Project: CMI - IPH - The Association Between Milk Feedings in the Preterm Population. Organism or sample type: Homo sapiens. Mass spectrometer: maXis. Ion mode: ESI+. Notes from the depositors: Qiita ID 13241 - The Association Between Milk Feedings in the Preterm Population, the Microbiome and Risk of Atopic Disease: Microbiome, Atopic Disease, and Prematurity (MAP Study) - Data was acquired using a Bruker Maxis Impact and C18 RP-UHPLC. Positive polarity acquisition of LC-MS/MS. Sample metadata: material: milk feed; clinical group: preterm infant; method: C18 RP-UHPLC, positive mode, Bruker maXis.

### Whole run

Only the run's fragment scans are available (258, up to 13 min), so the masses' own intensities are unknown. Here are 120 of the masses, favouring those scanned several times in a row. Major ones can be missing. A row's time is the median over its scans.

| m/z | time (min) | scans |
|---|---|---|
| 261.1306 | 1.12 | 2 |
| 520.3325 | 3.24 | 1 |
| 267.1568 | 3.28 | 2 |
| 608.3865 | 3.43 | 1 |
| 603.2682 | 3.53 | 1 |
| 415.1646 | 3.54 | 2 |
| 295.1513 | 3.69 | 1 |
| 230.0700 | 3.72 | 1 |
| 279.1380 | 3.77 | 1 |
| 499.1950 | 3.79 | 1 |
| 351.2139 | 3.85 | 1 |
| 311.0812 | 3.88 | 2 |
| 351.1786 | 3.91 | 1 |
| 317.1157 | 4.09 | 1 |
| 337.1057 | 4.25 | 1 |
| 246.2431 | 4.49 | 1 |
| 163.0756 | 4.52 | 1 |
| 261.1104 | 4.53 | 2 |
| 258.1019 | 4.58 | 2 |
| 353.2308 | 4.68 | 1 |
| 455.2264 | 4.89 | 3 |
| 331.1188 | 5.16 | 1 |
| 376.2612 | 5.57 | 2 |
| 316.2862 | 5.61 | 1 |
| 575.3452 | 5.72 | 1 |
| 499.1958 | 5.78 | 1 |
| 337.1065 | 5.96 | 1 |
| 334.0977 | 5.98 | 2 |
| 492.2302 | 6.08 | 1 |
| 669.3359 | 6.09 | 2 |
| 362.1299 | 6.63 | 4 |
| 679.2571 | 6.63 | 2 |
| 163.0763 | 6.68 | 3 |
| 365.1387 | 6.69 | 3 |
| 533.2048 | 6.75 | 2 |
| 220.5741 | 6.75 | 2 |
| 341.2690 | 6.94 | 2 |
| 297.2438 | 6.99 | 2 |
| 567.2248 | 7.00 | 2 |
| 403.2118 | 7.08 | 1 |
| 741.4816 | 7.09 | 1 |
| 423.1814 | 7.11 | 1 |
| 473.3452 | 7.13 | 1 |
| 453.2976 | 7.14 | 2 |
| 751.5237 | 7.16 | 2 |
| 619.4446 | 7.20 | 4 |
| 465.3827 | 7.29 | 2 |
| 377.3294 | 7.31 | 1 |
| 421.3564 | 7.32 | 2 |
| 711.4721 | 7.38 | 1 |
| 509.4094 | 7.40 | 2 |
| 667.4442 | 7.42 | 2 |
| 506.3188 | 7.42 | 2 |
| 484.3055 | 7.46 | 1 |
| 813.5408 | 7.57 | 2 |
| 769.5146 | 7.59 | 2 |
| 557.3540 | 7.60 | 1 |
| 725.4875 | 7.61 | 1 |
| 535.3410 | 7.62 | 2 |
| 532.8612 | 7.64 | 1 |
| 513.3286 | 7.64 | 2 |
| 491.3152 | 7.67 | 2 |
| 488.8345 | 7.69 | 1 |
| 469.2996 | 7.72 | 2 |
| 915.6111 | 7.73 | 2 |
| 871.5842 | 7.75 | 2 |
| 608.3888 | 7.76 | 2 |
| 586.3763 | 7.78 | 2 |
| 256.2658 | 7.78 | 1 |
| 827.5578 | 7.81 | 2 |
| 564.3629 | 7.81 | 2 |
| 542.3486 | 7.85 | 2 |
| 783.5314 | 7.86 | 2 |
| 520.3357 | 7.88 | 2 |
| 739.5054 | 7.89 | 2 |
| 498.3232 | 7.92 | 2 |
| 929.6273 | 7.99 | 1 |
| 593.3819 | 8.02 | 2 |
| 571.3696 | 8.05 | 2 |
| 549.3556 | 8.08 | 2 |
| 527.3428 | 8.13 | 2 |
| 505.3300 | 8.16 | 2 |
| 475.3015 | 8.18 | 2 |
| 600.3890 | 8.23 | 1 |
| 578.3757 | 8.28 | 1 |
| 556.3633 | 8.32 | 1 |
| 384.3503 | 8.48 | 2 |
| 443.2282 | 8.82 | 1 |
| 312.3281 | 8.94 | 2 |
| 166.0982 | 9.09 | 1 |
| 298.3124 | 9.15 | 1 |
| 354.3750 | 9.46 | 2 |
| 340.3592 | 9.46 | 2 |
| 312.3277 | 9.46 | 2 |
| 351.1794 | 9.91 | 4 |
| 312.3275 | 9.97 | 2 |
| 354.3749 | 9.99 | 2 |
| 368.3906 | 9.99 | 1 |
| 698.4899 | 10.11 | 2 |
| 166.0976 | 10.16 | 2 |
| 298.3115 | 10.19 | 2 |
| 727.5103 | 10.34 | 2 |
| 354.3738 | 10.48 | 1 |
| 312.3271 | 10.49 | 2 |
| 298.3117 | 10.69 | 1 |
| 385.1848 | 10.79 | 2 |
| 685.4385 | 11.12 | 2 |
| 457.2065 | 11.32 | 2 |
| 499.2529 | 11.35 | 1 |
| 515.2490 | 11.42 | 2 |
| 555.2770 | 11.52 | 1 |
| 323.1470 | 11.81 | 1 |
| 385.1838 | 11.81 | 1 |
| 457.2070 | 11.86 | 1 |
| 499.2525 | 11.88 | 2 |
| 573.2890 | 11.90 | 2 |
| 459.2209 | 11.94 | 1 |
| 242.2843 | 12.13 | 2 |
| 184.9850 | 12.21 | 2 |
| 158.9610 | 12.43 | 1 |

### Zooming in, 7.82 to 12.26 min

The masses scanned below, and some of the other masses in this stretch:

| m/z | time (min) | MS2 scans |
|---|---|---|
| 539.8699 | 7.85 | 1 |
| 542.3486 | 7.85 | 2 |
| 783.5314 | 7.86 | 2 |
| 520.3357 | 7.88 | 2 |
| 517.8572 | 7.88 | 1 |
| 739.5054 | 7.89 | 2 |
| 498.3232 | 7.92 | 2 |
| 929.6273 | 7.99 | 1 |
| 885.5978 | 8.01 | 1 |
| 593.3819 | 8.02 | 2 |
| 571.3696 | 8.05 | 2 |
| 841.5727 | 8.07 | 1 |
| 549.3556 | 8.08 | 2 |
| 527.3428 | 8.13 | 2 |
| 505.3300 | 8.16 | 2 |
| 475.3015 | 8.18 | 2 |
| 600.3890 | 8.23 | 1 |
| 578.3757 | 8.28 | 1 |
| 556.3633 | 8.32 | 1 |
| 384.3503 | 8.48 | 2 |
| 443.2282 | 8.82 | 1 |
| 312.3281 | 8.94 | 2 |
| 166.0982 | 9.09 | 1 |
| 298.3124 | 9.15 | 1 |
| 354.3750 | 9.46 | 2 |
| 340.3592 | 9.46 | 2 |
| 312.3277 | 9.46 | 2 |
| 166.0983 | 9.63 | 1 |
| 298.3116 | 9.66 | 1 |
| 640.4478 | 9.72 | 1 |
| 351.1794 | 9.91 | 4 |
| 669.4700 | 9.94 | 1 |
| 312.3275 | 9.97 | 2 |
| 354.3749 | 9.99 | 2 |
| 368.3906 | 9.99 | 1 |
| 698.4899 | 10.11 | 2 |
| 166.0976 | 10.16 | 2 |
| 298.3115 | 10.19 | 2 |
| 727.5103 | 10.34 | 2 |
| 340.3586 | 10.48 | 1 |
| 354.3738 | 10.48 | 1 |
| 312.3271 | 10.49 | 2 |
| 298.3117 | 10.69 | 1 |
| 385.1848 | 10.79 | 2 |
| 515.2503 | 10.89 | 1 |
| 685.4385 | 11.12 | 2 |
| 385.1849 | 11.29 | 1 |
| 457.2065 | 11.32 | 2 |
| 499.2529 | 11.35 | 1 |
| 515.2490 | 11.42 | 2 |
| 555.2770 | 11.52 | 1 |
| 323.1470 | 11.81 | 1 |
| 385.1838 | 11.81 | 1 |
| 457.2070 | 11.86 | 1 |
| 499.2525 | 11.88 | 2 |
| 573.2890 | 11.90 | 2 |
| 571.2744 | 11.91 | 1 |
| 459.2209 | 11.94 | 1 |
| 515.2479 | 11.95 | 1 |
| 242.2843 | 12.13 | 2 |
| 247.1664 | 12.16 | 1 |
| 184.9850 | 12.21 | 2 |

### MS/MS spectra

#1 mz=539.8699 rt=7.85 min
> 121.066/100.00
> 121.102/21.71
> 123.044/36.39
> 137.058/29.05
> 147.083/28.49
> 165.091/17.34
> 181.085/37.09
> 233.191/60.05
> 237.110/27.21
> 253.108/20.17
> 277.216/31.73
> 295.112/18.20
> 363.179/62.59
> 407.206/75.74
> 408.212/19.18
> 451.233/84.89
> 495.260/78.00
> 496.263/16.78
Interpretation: Fragments with one fitting formula: 121.102 C9H13+.

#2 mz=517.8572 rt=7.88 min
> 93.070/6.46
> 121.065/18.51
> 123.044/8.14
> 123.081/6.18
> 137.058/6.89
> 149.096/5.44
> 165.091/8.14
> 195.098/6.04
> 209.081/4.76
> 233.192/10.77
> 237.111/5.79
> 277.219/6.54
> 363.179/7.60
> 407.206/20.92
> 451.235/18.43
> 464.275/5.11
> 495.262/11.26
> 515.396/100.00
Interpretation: Fragments with one fitting formula: 123.081 C8H11O+, 93.070 C7H9+.

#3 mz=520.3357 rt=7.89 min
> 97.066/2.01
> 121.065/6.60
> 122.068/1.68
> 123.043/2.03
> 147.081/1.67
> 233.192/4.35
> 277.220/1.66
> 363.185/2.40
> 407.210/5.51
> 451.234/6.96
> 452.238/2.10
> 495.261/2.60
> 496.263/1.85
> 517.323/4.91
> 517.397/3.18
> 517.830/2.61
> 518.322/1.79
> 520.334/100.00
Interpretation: Fragments with one fitting formula: 121.065 C8H9O+, 97.066 C6H9O+.

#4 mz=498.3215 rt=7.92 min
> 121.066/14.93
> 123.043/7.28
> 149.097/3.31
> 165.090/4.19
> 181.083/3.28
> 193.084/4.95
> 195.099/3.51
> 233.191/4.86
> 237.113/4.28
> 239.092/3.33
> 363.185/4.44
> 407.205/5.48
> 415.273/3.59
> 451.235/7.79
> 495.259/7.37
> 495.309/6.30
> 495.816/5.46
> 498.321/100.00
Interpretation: Fragments with one fitting formula: 149.097 C10H13O+.

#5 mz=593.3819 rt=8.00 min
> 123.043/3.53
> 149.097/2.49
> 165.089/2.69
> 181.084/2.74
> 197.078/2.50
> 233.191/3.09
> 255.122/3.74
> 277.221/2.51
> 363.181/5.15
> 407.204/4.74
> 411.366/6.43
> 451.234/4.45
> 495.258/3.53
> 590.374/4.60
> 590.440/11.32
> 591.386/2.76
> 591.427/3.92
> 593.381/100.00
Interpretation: Not annotated.

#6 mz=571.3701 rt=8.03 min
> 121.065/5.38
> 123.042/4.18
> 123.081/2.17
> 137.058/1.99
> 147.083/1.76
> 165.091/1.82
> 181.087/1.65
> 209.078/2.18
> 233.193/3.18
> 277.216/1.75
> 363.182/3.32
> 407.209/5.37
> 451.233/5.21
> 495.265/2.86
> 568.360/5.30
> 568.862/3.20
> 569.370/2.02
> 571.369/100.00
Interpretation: Fragments with one fitting formula: 123.081 C8H11O+, 121.065 C8H9O+.

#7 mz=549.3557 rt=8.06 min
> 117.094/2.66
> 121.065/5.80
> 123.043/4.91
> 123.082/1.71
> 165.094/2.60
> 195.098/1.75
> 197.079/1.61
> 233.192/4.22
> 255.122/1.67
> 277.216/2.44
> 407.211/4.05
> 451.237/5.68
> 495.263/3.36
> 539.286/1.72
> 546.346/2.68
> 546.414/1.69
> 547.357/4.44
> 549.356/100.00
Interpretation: Fragments with one fitting formula: 121.065 C8H9O+.

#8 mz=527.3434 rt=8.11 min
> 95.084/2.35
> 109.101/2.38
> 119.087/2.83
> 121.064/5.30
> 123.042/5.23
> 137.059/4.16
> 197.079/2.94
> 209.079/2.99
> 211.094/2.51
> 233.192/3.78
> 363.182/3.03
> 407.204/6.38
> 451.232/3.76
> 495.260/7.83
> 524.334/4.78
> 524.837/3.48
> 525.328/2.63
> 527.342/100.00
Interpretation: Fragments with one fitting formula: 109.101 C8H13+.

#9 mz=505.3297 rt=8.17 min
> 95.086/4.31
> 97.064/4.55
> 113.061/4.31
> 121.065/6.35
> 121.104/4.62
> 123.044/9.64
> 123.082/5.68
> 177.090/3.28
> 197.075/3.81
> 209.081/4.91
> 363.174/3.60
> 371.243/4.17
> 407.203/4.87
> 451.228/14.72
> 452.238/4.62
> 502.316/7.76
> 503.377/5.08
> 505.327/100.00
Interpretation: Fragments with one fitting formula: 121.065 C8H9O+, 95.086 C7H11+.

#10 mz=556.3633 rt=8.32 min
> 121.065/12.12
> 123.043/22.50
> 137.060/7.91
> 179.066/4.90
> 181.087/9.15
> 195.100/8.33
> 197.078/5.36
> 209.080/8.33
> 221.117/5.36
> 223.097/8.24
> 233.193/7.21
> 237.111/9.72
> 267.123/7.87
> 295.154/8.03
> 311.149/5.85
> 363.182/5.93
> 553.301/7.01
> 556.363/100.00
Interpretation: Unassigned.

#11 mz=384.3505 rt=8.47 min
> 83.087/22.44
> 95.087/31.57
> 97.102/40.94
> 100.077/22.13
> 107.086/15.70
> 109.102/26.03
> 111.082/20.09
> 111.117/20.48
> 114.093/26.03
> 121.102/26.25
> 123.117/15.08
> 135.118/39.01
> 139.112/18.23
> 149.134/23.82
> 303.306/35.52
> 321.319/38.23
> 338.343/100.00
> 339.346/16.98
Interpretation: Neutral losses: CH2O2 to 338.343. Fragments with one fitting formula: 135.118 C10H15+, 121.102 C9H13+, 111.117 C8H15+, 109.102 C8H13+, 97.102 C7H13+.

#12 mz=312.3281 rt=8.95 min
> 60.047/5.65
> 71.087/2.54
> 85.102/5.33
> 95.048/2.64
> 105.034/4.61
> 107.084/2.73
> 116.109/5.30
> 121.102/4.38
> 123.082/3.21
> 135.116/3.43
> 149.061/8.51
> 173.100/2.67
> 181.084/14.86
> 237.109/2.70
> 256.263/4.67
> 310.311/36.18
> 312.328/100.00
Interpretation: Assigned ions: 256.263 C16H34NO+, 121.102 C9H13+, 85.102 C6H13+. Best ion formula, uncertain: C20H42NO+.

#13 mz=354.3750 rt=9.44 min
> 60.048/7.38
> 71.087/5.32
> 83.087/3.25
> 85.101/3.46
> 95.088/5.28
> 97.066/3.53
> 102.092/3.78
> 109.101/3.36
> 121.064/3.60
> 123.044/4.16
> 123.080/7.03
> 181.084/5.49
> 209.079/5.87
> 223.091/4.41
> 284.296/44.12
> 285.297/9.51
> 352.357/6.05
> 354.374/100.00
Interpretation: The ion is C23H48NO+. A better scan would help confirm this.

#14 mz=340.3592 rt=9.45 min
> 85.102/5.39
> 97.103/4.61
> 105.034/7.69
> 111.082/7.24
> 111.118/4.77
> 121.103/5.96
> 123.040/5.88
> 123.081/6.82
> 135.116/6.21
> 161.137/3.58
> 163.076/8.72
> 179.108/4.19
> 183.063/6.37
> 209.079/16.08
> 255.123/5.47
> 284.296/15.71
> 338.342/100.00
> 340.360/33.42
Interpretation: Neutral losses: C4H8 to 284.296. Assigned product ions: 284.296 C18H38NO+, 135.116 C10H15+, 111.082 C7H11O+, 85.102 C6H13+. Likely formula C22H45NO ([M+H]+, ion C22H46NO+).

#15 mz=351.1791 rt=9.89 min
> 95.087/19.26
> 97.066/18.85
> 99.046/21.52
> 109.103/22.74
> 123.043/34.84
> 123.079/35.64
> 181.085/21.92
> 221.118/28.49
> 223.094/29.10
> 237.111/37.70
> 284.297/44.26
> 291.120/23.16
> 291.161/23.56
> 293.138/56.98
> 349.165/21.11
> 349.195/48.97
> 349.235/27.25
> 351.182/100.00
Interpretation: Fragments: 293.138 C16H21O5+, 237.111 C13H17O4+, 221.118 C13H17O3+. Best ion formula, uncertain: C19H27O6+.

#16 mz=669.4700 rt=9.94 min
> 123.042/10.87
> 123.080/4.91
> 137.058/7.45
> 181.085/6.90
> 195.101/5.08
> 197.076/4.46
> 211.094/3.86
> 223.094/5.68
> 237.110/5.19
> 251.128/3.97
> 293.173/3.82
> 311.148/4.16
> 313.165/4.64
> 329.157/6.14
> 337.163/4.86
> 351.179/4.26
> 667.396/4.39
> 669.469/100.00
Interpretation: Tentative formulas, best first: C39H66NaO7+, score 0.13.

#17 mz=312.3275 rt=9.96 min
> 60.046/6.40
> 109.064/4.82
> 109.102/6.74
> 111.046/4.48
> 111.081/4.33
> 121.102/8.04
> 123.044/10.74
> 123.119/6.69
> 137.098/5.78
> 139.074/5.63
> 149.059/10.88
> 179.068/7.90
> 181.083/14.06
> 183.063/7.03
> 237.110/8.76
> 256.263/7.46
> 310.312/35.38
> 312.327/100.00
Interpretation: Best ion formula, uncertain: C20H42NO+. A better scan would help confirm this.

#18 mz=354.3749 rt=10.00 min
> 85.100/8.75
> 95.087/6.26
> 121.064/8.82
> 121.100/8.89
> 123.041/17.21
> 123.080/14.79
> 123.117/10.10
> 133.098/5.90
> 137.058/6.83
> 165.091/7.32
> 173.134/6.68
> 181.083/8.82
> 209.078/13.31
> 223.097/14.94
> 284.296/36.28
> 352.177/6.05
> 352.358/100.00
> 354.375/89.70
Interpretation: Fragment formulas: 284.296 C18H38NO+, 123.117 C9H15+, 121.100 C9H13+. Best ion formula, uncertain: C23H48NO+.

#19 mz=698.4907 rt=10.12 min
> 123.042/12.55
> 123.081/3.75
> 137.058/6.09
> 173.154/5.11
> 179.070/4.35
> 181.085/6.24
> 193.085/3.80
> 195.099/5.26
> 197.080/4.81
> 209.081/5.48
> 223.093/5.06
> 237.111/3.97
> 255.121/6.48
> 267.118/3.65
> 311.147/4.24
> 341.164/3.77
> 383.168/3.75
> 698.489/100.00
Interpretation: Fragments with one fitting formula: 123.081 C8H11O+.

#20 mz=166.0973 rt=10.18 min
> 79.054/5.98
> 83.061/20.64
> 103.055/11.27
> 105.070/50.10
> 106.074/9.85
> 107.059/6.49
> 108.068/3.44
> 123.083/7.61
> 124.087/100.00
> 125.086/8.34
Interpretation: Neutral losses: C2H2O to 124.087. Fragment formulas: 124.087 C6H10N3+, 107.059 C6H7N2+, 83.061 C4H7N2+, 79.054 C6H7+. Best ion formula, uncertain: C8H12N3O+.

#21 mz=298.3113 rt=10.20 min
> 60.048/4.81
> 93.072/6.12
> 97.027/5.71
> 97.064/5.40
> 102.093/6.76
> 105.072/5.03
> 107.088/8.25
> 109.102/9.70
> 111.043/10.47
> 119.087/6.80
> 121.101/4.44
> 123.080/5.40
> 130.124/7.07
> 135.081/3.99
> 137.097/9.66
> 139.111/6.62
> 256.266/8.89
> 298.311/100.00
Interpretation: Neutral losses: C3H6 to 256.266. The ion is C19H40NO+. A better scan would help confirm this.

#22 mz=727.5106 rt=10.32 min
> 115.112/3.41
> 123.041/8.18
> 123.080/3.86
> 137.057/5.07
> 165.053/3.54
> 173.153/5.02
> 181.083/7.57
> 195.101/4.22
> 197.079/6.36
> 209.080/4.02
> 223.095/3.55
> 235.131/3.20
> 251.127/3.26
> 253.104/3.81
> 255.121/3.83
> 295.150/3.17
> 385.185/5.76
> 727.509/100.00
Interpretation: Fragments with one fitting formula: 115.112 C7H15O+.

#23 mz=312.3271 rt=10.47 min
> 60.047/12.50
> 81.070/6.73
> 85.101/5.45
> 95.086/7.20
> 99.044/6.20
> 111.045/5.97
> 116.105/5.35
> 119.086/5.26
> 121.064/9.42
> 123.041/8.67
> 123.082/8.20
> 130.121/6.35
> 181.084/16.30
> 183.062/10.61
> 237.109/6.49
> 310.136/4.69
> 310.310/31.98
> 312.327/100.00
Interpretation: Assigned product ions: 95.086 C7H11+, 85.101 C6H13+, 81.070 C6H9+. Best ion formula, uncertain: C20H42NO+.

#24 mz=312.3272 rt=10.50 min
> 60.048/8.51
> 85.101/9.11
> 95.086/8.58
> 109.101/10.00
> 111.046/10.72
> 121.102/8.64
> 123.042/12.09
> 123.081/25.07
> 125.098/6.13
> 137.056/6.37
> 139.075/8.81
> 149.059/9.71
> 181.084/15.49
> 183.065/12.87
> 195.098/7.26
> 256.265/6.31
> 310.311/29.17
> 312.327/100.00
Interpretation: Neutral losses: C4H8 to 256.265. Fragment formulas: 121.102 C9H13+, 109.101 C8H13+, 85.101 C6H13+. Likely formula C20H41NO ([M+H]+, ion C20H42NO+).

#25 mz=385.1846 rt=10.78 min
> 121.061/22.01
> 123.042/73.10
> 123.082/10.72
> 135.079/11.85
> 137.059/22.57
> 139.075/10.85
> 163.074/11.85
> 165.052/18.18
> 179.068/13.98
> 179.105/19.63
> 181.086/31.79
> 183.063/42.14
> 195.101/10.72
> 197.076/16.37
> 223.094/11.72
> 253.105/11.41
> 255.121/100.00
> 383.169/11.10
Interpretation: Fragment formulas: 255.121 C11H20NaO5+, 183.063 C7H12NaO4+, 181.086 C10H13O3+. Best ion formula, uncertain: C17H30NaO8+.

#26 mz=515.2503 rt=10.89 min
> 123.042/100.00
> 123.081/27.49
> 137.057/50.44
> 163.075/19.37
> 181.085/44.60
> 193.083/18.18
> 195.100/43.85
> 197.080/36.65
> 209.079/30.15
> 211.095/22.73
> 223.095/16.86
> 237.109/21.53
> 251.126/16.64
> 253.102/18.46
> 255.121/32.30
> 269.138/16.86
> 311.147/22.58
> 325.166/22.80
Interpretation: Fragments with one fitting formula: 123.081 C8H11O+.

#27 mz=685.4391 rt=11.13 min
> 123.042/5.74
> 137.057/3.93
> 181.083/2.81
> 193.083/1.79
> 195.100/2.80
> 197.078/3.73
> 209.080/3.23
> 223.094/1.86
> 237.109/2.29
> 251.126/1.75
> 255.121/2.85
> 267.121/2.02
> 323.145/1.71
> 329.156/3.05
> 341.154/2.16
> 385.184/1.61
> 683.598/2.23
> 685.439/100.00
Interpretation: Best ion formula, uncertain: C42H63NaO4P+. Another ion of the same compound would help confirm this.

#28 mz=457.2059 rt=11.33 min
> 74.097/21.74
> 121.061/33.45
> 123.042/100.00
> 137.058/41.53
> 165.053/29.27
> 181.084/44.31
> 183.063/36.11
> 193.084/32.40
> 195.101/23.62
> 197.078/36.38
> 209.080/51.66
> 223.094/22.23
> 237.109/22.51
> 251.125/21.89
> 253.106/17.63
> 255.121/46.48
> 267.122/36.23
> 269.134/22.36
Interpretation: Fragments with one fitting formula: 74.097 C4H12N+.

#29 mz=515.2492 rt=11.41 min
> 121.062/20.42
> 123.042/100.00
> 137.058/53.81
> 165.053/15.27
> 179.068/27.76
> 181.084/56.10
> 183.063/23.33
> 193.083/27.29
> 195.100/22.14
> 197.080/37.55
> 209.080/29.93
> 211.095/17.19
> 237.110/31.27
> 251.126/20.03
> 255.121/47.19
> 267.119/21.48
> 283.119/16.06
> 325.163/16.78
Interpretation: Best ion formula, uncertain: C21H35N6O9+. The call may need more than this one scan.

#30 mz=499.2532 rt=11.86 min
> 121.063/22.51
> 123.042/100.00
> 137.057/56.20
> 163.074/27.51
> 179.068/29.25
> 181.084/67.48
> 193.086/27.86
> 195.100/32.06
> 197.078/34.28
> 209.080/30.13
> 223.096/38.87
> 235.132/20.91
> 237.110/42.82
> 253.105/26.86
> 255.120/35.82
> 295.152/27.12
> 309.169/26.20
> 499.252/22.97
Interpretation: Tentative formulas, best first: C23H40NaO10+, score 0.09.

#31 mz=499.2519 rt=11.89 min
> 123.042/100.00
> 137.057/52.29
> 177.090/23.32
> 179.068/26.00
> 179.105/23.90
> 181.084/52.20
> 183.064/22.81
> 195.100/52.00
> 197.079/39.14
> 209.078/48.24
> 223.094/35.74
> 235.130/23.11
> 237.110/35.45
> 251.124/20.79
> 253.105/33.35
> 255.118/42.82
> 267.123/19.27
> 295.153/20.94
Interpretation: Tentative formulas, best first: C23H40NaO10+, score 0.18.

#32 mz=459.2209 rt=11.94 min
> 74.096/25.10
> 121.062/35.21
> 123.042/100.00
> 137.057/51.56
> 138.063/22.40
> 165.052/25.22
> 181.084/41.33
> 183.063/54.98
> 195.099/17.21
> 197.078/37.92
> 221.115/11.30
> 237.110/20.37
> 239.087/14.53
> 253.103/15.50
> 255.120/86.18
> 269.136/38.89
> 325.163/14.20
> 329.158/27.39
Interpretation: Fragments with one fitting formula: 74.096 C4H12N+.

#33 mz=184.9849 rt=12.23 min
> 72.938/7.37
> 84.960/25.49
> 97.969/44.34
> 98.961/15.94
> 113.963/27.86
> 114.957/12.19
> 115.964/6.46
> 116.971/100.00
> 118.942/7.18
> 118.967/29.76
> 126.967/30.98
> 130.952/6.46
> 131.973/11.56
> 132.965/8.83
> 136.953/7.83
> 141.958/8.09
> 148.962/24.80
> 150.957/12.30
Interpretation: Reads as inorganic or metal-containing ion.

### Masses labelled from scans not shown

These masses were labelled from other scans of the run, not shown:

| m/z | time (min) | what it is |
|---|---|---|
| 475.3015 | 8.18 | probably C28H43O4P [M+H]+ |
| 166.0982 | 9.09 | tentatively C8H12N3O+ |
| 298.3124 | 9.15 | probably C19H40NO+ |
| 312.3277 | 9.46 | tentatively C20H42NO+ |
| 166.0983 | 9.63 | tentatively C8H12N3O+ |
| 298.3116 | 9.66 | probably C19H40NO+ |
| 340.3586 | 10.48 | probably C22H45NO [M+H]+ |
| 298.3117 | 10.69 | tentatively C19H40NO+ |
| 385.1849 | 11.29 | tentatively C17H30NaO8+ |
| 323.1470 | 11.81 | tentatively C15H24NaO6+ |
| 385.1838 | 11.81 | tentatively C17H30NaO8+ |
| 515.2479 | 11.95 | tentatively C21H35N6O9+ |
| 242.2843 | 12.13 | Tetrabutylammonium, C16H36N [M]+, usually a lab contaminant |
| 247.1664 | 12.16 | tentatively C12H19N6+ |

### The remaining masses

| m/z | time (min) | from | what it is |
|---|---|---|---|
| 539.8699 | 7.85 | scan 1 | unknown |
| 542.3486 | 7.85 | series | probably a PEG-type polymer or detergent, one of a series with steps of C2H4O |
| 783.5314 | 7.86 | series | probably a PEG-type polymer or detergent, one of a series with steps of C2H4O |
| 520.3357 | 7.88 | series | probably a PEG-type polymer or detergent, one of a series with steps of C2H4O |
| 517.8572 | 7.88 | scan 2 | unknown |
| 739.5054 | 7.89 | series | probably a PEG-type polymer or detergent, one of a series with steps of C2H4O |
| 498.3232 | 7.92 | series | probably a PEG-type polymer or detergent, one of a series with steps of C2H4O |
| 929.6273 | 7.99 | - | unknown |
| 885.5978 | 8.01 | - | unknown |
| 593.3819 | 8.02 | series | probably a PEG-type polymer or detergent, one of a series with steps of C2H4O |
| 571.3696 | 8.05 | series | probably a PEG-type polymer or detergent, one of a series with steps of C2H4O |
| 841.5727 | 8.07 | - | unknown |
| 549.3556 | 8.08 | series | probably a PEG-type polymer or detergent, one of a series with steps of C2H4O |
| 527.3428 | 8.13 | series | probably a PEG-type polymer or detergent, one of a series with steps of C2H4O |
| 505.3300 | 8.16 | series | probably a PEG-type polymer or detergent, one of a series with steps of C2H4O |
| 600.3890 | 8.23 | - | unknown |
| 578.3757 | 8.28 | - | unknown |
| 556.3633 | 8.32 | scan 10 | unknown |
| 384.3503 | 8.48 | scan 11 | unknown |
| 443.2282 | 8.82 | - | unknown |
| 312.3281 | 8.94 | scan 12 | tentatively C20H42NO+ |
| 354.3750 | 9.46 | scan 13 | probably C23H48NO+ |
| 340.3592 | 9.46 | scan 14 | probably C22H45NO [M+H]+ |
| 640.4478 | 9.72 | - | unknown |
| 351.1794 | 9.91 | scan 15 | tentatively C19H27O6+ |
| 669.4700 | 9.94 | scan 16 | unknown |
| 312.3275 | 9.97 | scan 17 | tentatively C20H42NO+ |
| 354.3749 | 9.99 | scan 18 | tentatively C23H48NO+ |
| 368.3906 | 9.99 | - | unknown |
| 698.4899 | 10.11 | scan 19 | unknown |
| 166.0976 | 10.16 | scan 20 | tentatively C8H12N3O+ |
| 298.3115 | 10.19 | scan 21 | probably C19H40NO+ |
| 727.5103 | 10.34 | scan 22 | unknown |
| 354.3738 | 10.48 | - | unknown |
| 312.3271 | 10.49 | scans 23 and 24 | probably C20H41NO [M+H]+ |
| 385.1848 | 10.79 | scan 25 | tentatively C17H30NaO8+ |
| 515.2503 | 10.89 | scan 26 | unknown |
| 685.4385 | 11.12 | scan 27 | tentatively C42H63NaO4P+ |
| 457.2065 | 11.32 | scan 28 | unknown |
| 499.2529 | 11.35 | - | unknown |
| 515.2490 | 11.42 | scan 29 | tentatively C21H35N6O9+ |
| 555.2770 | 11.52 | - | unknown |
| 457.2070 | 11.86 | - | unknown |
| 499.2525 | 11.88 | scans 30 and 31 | unknown |
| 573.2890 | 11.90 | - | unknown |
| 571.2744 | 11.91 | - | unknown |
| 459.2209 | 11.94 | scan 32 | unknown |
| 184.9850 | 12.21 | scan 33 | probably an inorganic or metal-containing ion |